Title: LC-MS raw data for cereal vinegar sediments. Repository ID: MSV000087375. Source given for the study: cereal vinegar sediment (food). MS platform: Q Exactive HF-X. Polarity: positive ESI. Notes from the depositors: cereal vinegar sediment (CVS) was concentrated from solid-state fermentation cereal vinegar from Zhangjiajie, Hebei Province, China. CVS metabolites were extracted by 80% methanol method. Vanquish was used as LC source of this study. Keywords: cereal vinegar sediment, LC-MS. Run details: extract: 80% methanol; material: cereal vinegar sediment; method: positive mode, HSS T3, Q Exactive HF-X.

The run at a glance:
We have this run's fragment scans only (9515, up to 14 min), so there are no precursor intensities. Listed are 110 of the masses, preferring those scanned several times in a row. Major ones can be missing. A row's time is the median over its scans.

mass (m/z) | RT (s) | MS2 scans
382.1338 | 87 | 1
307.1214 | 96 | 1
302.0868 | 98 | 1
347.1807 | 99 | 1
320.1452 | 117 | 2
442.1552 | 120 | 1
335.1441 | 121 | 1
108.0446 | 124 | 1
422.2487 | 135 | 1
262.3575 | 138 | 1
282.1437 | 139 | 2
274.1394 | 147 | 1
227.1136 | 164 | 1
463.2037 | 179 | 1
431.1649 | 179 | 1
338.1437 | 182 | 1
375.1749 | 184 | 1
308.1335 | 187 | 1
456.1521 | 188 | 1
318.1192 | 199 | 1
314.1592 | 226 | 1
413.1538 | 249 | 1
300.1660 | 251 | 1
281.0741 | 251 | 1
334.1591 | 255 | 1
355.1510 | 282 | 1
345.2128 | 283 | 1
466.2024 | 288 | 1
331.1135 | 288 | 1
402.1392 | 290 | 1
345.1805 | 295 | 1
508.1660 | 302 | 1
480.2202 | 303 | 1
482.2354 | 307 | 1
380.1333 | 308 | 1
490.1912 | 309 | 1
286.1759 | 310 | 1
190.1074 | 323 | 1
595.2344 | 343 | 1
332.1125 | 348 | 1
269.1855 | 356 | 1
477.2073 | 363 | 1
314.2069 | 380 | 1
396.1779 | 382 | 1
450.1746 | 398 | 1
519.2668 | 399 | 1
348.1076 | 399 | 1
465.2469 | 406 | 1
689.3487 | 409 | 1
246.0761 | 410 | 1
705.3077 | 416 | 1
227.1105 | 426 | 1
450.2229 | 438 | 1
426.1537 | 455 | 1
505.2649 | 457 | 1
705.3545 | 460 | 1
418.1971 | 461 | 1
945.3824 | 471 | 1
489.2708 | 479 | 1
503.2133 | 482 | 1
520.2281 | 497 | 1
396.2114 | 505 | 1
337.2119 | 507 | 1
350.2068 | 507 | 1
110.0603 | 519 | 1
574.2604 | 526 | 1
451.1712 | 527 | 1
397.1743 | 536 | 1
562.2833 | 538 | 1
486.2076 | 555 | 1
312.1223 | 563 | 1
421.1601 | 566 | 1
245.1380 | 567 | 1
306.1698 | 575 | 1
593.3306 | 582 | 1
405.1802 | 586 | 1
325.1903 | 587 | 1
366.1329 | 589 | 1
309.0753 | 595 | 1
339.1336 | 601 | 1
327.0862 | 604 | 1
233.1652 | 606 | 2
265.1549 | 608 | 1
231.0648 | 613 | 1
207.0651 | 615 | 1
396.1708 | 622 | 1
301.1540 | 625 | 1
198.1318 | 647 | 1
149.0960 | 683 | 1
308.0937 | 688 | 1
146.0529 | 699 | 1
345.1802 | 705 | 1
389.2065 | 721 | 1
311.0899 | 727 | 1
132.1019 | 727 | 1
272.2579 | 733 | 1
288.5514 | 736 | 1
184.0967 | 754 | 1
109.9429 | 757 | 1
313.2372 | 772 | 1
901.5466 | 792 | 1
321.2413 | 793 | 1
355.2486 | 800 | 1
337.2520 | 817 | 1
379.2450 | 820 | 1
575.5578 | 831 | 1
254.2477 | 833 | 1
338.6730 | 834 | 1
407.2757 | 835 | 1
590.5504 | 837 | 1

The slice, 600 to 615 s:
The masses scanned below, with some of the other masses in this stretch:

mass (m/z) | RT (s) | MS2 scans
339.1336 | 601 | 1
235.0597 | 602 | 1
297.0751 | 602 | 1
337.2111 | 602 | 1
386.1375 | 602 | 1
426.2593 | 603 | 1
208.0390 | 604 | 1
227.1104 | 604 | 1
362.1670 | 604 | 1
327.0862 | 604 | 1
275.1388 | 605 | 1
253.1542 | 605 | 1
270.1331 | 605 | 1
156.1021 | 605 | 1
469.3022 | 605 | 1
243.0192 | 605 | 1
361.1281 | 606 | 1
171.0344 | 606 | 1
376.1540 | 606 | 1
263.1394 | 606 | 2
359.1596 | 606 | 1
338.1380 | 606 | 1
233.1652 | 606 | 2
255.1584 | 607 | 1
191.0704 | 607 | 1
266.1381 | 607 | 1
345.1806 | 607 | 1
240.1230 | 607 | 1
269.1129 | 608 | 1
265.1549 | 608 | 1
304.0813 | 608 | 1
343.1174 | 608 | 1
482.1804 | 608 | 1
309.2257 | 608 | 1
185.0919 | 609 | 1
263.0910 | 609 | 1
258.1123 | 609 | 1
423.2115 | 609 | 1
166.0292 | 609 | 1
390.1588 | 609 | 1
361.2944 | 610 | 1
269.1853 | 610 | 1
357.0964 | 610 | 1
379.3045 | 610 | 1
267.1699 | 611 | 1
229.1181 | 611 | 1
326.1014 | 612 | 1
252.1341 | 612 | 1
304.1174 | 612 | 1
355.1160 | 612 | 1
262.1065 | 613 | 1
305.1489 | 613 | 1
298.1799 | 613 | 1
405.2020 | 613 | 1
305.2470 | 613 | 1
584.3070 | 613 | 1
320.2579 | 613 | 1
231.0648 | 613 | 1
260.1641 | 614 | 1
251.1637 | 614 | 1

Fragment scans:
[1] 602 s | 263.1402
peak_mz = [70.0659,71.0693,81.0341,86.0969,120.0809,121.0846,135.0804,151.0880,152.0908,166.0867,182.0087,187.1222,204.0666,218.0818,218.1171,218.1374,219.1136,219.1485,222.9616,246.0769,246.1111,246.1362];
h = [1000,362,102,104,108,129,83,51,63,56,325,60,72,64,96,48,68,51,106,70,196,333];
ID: Small ions: 120.0809 C8H10N+, 86.0969 C5H12N+, 81.0341 C5H5O+, 70.0659 C4H8N+. No formula scored well. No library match.

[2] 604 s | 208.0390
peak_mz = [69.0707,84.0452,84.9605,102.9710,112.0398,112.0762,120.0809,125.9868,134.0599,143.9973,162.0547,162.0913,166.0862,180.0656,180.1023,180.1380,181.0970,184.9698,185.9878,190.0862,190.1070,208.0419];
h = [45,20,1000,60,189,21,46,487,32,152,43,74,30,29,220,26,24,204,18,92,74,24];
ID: Likely inorganic or metal-containing ion. Estimated probability 0.80.

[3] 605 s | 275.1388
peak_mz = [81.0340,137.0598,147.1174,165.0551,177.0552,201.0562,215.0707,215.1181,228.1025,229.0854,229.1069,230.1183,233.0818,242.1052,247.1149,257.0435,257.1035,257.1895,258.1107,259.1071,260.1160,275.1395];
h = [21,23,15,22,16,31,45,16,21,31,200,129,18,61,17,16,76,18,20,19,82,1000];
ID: Ion formula probably C15H19N2O3+. Another ion of the same compound would help confirm this. Estimated probability 0.84.
Peak assignments:
m/z 81.0340 C5H5O+
m/z 137.0598 C8H9O2+
m/z 147.1174 C11H15+
m/z 165.0551 C9H9O3+
m/z 177.0552 C10H9O3+ (loss of C5H10N2)
m/z 201.0562 C12H9O3+ (loss of C3H10N2)
m/z 215.0707 C13H11O3+ (loss of C2H8N2)
m/z 215.1181 C13H15N2O+ (loss of C2H4O2)
m/z 228.1025 C14H14NO2+ (loss of CH5NO)
m/z 230.1183 C14H16NO2+ (loss of CH3NO)
m/z 242.1052 C14H14N2O2+•
m/z 260.1160 C14H16N2O3+•
m/z 275.1395 C15H19N2O3+ precursor

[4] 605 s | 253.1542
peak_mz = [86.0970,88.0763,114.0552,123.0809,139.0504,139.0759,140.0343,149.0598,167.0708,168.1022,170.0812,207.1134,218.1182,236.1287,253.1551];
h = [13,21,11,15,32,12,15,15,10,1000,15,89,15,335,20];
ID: Composition C13H21N2O3+; not identified further. Estimated probability 0.99.
Peak assignments:
m/z 168.1022 C9H14NO2+ (loss of C4H7NO)
m/z 207.1134 C11H15N2O2+ (loss of C2H6O)
m/z 236.1287 C13H18NO3+ (loss of NH3)
m/z 253.1551 C13H21N2O3+ precursor

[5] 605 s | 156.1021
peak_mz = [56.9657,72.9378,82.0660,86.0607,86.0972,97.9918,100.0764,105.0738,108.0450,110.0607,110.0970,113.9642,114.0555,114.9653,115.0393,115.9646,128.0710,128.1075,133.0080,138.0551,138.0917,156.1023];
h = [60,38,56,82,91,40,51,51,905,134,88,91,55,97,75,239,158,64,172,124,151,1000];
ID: Ion C8H14NO2+, likely [M+H]+ of C8H13NO2; structure open. Estimated probability 0.77.
Peak assignments:
m/z 82.0660 C5H8N+ (loss of C3H6O2)
m/z 86.0607 C4H8NO+ (loss of C4H6O)
m/z 86.0972 C5H12N+ (loss of C3H2O2)
m/z 100.0764 C5H10NO+ (loss of C3H4O)
m/z 108.0450 C6H6NO+
m/z 110.0607 C6H8NO+ (loss of C2H6O)
m/z 110.0970 C7H12N+ (loss of CH2O2)
m/z 114.0555 C5H8NO2+ (loss of C3H6)
m/z 128.0710 C6H10NO2+ (loss of C2H4)
m/z 128.1075 C7H14NO+ (loss of CO)
m/z 138.0917 C8H12NO+ (loss of H2O)
m/z 156.1023 C8H14NO2+ precursor

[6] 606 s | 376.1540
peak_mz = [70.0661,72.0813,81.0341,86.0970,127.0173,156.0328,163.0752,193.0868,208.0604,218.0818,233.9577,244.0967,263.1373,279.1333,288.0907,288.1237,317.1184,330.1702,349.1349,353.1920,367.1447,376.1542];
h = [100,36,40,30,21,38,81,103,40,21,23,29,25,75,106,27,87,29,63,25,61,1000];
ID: Small ions: 86.0970 C5H12N+, 81.0341 C5H5O+, 72.0813 C4H10N+. No formula scored well. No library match.

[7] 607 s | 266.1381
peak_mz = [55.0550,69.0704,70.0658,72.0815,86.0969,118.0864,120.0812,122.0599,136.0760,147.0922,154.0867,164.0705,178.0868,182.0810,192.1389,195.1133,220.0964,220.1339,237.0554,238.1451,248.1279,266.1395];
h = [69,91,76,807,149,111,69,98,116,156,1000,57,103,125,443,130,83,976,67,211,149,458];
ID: Composition C14H20NO4+; not identified further. Estimated probability 1.00. Likely class: Carboxylic acids and derivatives.
Peak assignments:
m/z 55.0550 C4H7+
m/z 69.0704 C5H9+
m/z 70.0658 C4H8N+
m/z 72.0815 C4H10N+
m/z 86.0969 C5H12N+
m/z 118.0864 C5H12NO2+
m/z 120.0812 C8H10N+
m/z 122.0599 C7H8NO+
m/z 136.0760 C8H10NO+
m/z 154.0867 C8H12NO2+
m/z 164.0705 C9H10NO2+
m/z 178.0868 C10H12NO2+ (loss of C4H8O2)
m/z 182.0810 C9H12NO3+ (loss of C5H8O)
m/z 192.1389 C12H18NO+ (loss of C2H2O3)
m/z 220.1339 C13H18NO2+ (loss of CH2O2)
m/z 238.1451 C13H20NO3+ (loss of CO)
m/z 266.1395 C14H20NO4+ precursor

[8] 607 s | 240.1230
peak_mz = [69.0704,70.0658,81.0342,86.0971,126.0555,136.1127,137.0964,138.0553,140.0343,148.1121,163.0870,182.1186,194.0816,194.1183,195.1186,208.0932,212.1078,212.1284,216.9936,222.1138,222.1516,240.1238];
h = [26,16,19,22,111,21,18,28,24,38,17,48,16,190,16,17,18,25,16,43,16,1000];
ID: Ion C12H18NO4+, likely [M+H]+ of C12H17NO4; structure open. Estimated probability 0.89.
Peak assignments:
m/z 69.0704 C5H9+
m/z 70.0658 C4H8N+
m/z 81.0342 C5H5O+
m/z 86.0971 C5H12N+
m/z 126.0555 C6H8NO2+
m/z 136.1127 C9H14N+
m/z 137.0964 C9H13O+
m/z 138.0553 C7H8NO2+
m/z 140.0343 C6H6NO3+
m/z 148.1121 C10H14N+ (loss of C2H4O4)
m/z 182.1186 C10H16NO2+ (loss of C2H2O2)
m/z 194.0816 C10H12NO3+ (loss of C2H6O)
m/z 194.1183 C11H16NO2+ (loss of CH2O2)
m/z 212.1284 C11H18NO3+ (loss of CO)
m/z 222.1138 C12H16NO3+ (loss of H2O)
m/z 240.1238 C12H18NO4+ precursor

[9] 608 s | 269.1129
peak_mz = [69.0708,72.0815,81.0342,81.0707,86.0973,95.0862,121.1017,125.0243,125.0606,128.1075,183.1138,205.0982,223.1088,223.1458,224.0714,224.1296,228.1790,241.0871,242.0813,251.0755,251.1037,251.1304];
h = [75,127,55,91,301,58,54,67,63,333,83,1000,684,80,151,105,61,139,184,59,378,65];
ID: Composition C12H17N2O5+; not identified further. Estimated probability 0.99.
Peak assignments:
m/z 69.0708 C5H9+
m/z 72.0815 C4H10N+
m/z 81.0342 C5H5O+
m/z 81.0707 C6H9+
m/z 86.0973 C5H12N+
m/z 95.0862 C7H11+
m/z 121.1017 C9H13+
m/z 125.0243 C6H5O3+
m/z 125.0606 C7H9O2+
m/z 128.1075 C7H14NO+
m/z 183.1138 C9H15N2O2+ (loss of C3H2O3)
m/z 205.0982 C11H13N2O2+ (loss of CH2O2 + H2O)
m/z 223.1088 C11H15N2O3+ (loss of CH2O2)
m/z 251.1037 C12H15N2O4+ (loss of H2O)

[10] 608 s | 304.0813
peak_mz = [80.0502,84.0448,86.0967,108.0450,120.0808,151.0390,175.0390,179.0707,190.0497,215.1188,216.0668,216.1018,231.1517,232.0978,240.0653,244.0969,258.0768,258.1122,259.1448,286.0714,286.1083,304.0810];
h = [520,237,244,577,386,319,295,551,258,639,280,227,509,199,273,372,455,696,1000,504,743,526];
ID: Ion formula probably C15H14NO6+.

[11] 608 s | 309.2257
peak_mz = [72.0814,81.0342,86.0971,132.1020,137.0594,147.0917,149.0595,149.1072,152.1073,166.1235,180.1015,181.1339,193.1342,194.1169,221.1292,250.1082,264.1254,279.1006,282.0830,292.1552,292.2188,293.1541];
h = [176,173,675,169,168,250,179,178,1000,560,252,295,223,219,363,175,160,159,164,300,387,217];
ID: Small ions: 86.0971 C5H12N+, 81.0342 C5H5O+, 72.0814 C4H10N+. No formula scored well. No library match.

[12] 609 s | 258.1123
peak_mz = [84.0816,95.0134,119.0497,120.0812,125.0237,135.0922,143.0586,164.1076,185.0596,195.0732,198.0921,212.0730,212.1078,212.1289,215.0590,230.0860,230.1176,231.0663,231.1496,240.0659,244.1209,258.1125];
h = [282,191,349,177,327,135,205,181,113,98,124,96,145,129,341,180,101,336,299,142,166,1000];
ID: Composition C15H16NO3+; not identified further. Estimated probability 0.97.
Peak assignments:
m/z 84.0816 C5H10N+
m/z 95.0134 C5H3O2+
m/z 119.0497 C8H7O+
m/z 120.0812 C8H10N+
m/z 125.0237 C6H5O3+
m/z 185.0596 C12H9O2+ (loss of C3H7NO)
m/z 198.0921 C13H12NO+ (loss of C2H4O2)
m/z 212.1078 C14H14NO+ (loss of CH2O2)
m/z 215.0590 C12H9NO3+•
m/z 230.1176 C14H16NO2+ (loss of CO)
m/z 258.1125 C15H16NO3+ precursor
Structure candidates for C15H15NO3 [M+H]+, most likely first:
0.11 tolmetin, Cc1ccc(C(=O)c2ccc(CC(=O)O)n2C)cc1
0.89 something else

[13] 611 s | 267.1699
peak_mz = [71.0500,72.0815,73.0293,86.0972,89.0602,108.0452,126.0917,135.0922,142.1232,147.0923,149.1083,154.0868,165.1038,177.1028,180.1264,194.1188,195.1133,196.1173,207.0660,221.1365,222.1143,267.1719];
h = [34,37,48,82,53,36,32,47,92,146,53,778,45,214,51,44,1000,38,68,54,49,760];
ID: Ion formula probably C14H23N2O3+. Estimated probability 0.80.
Peak assignments:
m/z 73.0293 C3H5O2+
m/z 86.0972 C5H12N+
m/z 135.0922 C8H11N2+
m/z 142.1232 C8H16NO+
m/z 147.0923 C9H11N2+
m/z 149.1083 C9H13N2+
m/z 154.0868 C8H12NO2+
m/z 165.1038 C9H13N2O+
m/z 177.1028 C10H13N2O+ (loss of C4H10O2)
m/z 194.1188 C11H16NO2+ (loss of C3H7NO)
m/z 195.1133 C10H15N2O2+ (loss of C4H8O)
m/z 222.1143 C12H16NO3+ (loss of C2H7N)
m/z 267.1719 C14H23N2O3+ precursor

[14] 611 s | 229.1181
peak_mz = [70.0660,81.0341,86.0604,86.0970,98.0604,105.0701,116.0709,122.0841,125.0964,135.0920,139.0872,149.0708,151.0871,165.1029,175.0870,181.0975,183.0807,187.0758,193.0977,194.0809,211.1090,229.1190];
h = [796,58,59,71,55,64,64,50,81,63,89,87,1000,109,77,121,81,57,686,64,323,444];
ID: Ion C10H17N2O4+, likely [M+H]+ of C10H16N2O4; structure open. Estimated probability 0.96.
Peak assignments:
m/z 70.0660 C4H8N+
m/z 81.0341 C5H5O+
m/z 86.0604 C4H8NO+
m/z 86.0970 C5H12N+
m/z 98.0604 C5H8NO+
m/z 105.0701 C8H9+
m/z 116.0709 C5H10NO2+
m/z 125.0964 C8H13O+
m/z 135.0920 C8H11N2+ (loss of C2H6O4)
m/z 139.0872 C7H11N2O+ (loss of C3H6O3)
m/z 149.0708 C8H9N2O+
m/z 151.0871 C8H11N2O+ (loss of C2H6O3)
m/z 165.1029 C9H13N2O+ (loss of CH2O2 + H2O)
m/z 175.0870 C10H11N2O+ (loss of 3 H2O)
m/z 181.0975 C9H13N2O2+ (loss of CH4O2)
m/z 193.0977 C10H13N2O2+ (loss of 2 H2O)
m/z 211.1090 C10H15N2O3+ (loss of H2O)
m/z 229.1190 C10H17N2O4+ precursor

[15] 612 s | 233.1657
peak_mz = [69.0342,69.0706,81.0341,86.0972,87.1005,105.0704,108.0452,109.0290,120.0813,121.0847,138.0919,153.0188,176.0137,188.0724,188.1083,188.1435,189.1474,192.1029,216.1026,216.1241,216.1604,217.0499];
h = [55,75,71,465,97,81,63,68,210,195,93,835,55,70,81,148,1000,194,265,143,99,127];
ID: Ion formula probably C14H21N2O+. This spectrum alone may not be enough to confirm it. Much of the strong signal is not assigned to this ion.

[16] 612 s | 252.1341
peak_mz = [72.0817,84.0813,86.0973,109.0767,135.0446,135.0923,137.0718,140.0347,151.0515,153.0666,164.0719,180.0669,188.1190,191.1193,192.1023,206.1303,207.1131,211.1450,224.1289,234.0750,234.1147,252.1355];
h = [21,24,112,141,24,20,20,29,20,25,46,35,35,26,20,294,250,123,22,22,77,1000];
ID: Ion C12H18N3O3+, likely [M+H]+ of C12H17N3O3; structure open. Estimated probability 0.85.
Peak assignments:
m/z 72.0817 C4H10N+
m/z 84.0813 C5H10N+
m/z 86.0973 C5H12N+
m/z 109.0767 C6H9N2+
m/z 135.0446 C8H7O2+
m/z 135.0923 C8H11N2+
m/z 137.0718 C7H9N2O+
m/z 140.0347 C6H6NO3+
m/z 151.0515 C7H7N2O2+
m/z 153.0666 C7H9N2O2+ (loss of C5H9NO)
m/z 164.0719 C9H10NO2+ (loss of C3H8N2O)
m/z 180.0669 C9H10NO3+ (loss of C3H8N2)
m/z 188.1190 C11H14N3+ (loss of CH2O2 + H2O)
m/z 191.1193 C11H15N2O+ (loss of CH3NO2)
m/z 192.1023 C11H14NO2+ (loss of CH4N2O)
m/z 206.1303 C11H16N3O+ (loss of CH2O2)
m/z 207.1131 C11H15N2O2+ (loss of CH3NO)
m/z 252.1355 C12H18N3O3+ precursor

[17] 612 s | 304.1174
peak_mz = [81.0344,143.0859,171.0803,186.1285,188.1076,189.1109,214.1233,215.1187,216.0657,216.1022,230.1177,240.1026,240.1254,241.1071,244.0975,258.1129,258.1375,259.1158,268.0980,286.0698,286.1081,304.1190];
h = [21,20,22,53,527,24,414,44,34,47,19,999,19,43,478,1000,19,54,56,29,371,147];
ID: Ion C16H18NO5+, likely [M+H]+ of C16H17NO5; structure open. Estimated probability 0.75.
Peak assignments:
m/z 186.1285 C13H16N+
m/z 188.1076 C12H14NO+
m/z 214.1233 C14H16NO+ (loss of C2H2O4)
m/z 216.1022 C13H14NO2+ (loss of C3H4O3)
m/z 240.1026 C15H14NO2+ (loss of CH2O2 + H2O)
m/z 244.0975 C14H14NO3+ (loss of C2H4O2)
m/z 258.1129 C15H16NO3+ (loss of CH2O2)
m/z 268.0980 C16H14NO3+ (loss of 2 H2O)
m/z 286.1081 C16H16NO4+ (loss of H2O)
m/z 304.1190 C16H18NO5+ precursor

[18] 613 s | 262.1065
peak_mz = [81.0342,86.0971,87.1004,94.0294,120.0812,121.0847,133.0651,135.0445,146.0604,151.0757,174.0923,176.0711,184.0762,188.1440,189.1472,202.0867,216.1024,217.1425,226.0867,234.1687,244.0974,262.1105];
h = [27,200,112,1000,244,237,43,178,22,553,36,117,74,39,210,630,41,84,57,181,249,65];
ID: Neutral losses: H2O to 244.0974, C2H4O2 to 202.0867. Candidate ion formulas, none certain: C14H16NO4+ 0.90. Under C14H16NO4+: fragments: 244.0974 C14H14NO3+, 226.0867 C14H12NO2+, 216.1024 C13H14NO2+, 202.0867 C12H12NO2+, 184.0762 C12H10NO+, 176.0711 C10H10NO2+, 151.0757 C9H11O2+, 135.0445 C8H7O2+, 133.0651 C9H9O+, 120.0812 C8H10N+, 94.0294 C5H4NO+. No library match.

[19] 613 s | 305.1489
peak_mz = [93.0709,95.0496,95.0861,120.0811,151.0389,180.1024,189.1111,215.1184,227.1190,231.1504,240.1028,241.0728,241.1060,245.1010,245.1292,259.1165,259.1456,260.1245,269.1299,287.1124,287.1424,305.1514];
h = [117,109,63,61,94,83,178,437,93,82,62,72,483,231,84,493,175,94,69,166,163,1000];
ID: Composition C16H21N2O4+; not identified further. A better scan would help confirm this.

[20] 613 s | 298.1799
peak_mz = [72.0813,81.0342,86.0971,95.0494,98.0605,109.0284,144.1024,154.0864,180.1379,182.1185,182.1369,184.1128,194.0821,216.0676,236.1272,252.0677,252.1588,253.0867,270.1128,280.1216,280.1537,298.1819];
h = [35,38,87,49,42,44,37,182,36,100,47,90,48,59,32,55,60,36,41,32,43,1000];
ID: Ion formula probably C19H24NO2+. Estimated probability 0.80.
Peak assignments:
m/z 72.0813 C4H10N+
m/z 81.0342 C5H5O+
m/z 86.0971 C5H12N+
m/z 95.0494 C6H7O+
m/z 98.0605 C5H8NO+
m/z 109.0284 C6H5O2+
m/z 144.1024 C7H14NO2+
m/z 154.0864 C8H12NO2+
m/z 182.1185 C10H16NO2+
m/z 184.1128 C13H14N+
m/z 298.1819 C19H24NO2+ precursor

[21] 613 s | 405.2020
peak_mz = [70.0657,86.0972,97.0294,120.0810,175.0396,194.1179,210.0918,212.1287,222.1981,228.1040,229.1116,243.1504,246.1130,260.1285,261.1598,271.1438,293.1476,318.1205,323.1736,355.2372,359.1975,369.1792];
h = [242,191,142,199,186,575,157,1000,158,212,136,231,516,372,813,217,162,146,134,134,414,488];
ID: Composition C21H29N2O6+; not identified further. Estimated probability 0.99.
Peak assignments:
m/z 70.0657 C4H8N+
m/z 86.0972 C5H12N+
m/z 97.0294 C5H5O2+
m/z 120.0810 C8H10N+
m/z 175.0396 C10H7O3+
m/z 194.1179 C11H16NO2+
m/z 210.0918 C14H12NO+
m/z 212.1287 C11H18NO3+
m/z 229.1116 C14H15NO2+•
m/z 243.1504 C15H19N2O+
m/z 246.1130 C14H16NO3+
m/z 260.1285 C15H18NO3+
m/z 323.1736 C17H25NO5+•
m/z 359.1975 C20H27N2O4+ (loss of CH2O2)

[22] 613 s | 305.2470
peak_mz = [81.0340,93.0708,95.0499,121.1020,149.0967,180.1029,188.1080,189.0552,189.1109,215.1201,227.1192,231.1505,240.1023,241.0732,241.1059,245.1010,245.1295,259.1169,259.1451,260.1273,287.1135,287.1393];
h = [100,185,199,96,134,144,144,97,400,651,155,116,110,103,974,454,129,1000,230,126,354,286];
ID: Ion formula probably C20H33O2+. Much of the strong signal is not assigned to this ion.

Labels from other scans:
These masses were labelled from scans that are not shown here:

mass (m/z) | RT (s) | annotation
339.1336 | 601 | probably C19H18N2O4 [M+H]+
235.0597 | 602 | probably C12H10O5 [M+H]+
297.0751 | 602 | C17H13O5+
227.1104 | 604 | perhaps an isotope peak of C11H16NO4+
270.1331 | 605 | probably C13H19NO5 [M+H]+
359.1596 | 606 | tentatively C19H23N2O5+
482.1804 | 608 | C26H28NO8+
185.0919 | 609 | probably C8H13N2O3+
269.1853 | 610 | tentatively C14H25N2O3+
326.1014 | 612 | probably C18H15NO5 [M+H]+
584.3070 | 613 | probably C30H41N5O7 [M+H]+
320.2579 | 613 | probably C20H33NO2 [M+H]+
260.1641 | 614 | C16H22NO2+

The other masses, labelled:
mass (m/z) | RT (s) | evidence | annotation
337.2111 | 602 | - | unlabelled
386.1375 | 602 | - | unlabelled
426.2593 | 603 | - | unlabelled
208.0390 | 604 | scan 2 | probably an inorganic or metal-containing ion
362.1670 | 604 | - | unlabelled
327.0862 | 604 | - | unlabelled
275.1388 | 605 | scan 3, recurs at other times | tentatively C15H19N2O3+ (perhaps background, or a peak's tail)
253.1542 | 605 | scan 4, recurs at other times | C13H21N2O3+ (perhaps background, or a peak's tail)
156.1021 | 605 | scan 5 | probably C8H13NO2 [M+H]+
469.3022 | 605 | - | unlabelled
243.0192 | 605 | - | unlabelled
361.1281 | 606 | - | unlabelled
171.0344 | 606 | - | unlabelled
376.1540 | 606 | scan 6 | unlabelled
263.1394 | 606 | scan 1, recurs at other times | unlabelled (perhaps background, or a peak's tail)
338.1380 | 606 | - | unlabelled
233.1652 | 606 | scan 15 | tentatively C14H21N2O+ (the spectrum may be mixed)
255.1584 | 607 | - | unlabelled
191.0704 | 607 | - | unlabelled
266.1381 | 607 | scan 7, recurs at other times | C14H20NO4+ (perhaps background, or a peak's tail)
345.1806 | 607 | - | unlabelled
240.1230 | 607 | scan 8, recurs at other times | probably C12H17NO4 [M+H]+ (perhaps background, or a peak's tail)
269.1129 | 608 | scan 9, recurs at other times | C12H17N2O5+ (perhaps background, or a peak's tail)
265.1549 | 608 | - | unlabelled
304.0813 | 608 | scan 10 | tentatively C15H14NO6+
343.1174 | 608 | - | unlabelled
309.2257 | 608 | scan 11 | unlabelled
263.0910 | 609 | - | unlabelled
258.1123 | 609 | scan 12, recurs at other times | C15H16NO3+ (perhaps background, or a peak's tail)
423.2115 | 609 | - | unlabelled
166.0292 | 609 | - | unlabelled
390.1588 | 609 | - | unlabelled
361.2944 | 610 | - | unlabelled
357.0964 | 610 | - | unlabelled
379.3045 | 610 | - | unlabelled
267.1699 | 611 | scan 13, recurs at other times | tentatively C14H23N2O3+ (perhaps background, or a peak's tail)
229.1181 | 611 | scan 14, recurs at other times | probably C10H16N2O4 [M+H]+ (perhaps background, or a peak's tail)
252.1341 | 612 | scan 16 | probably C12H17N3O3 [M+H]+
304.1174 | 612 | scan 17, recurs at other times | probably C16H17NO5 [M+H]+ (perhaps background, or a peak's tail)
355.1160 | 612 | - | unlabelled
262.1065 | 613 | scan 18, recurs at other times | unlabelled (perhaps background, or a peak's tail)
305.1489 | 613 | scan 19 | probably C16H21N2O4+
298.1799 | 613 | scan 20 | tentatively C19H24NO2+
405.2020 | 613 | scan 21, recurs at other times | C21H29N2O6+ (perhaps background, or a peak's tail)
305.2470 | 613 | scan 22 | tentatively C20H33O2+ (the spectrum may be mixed)
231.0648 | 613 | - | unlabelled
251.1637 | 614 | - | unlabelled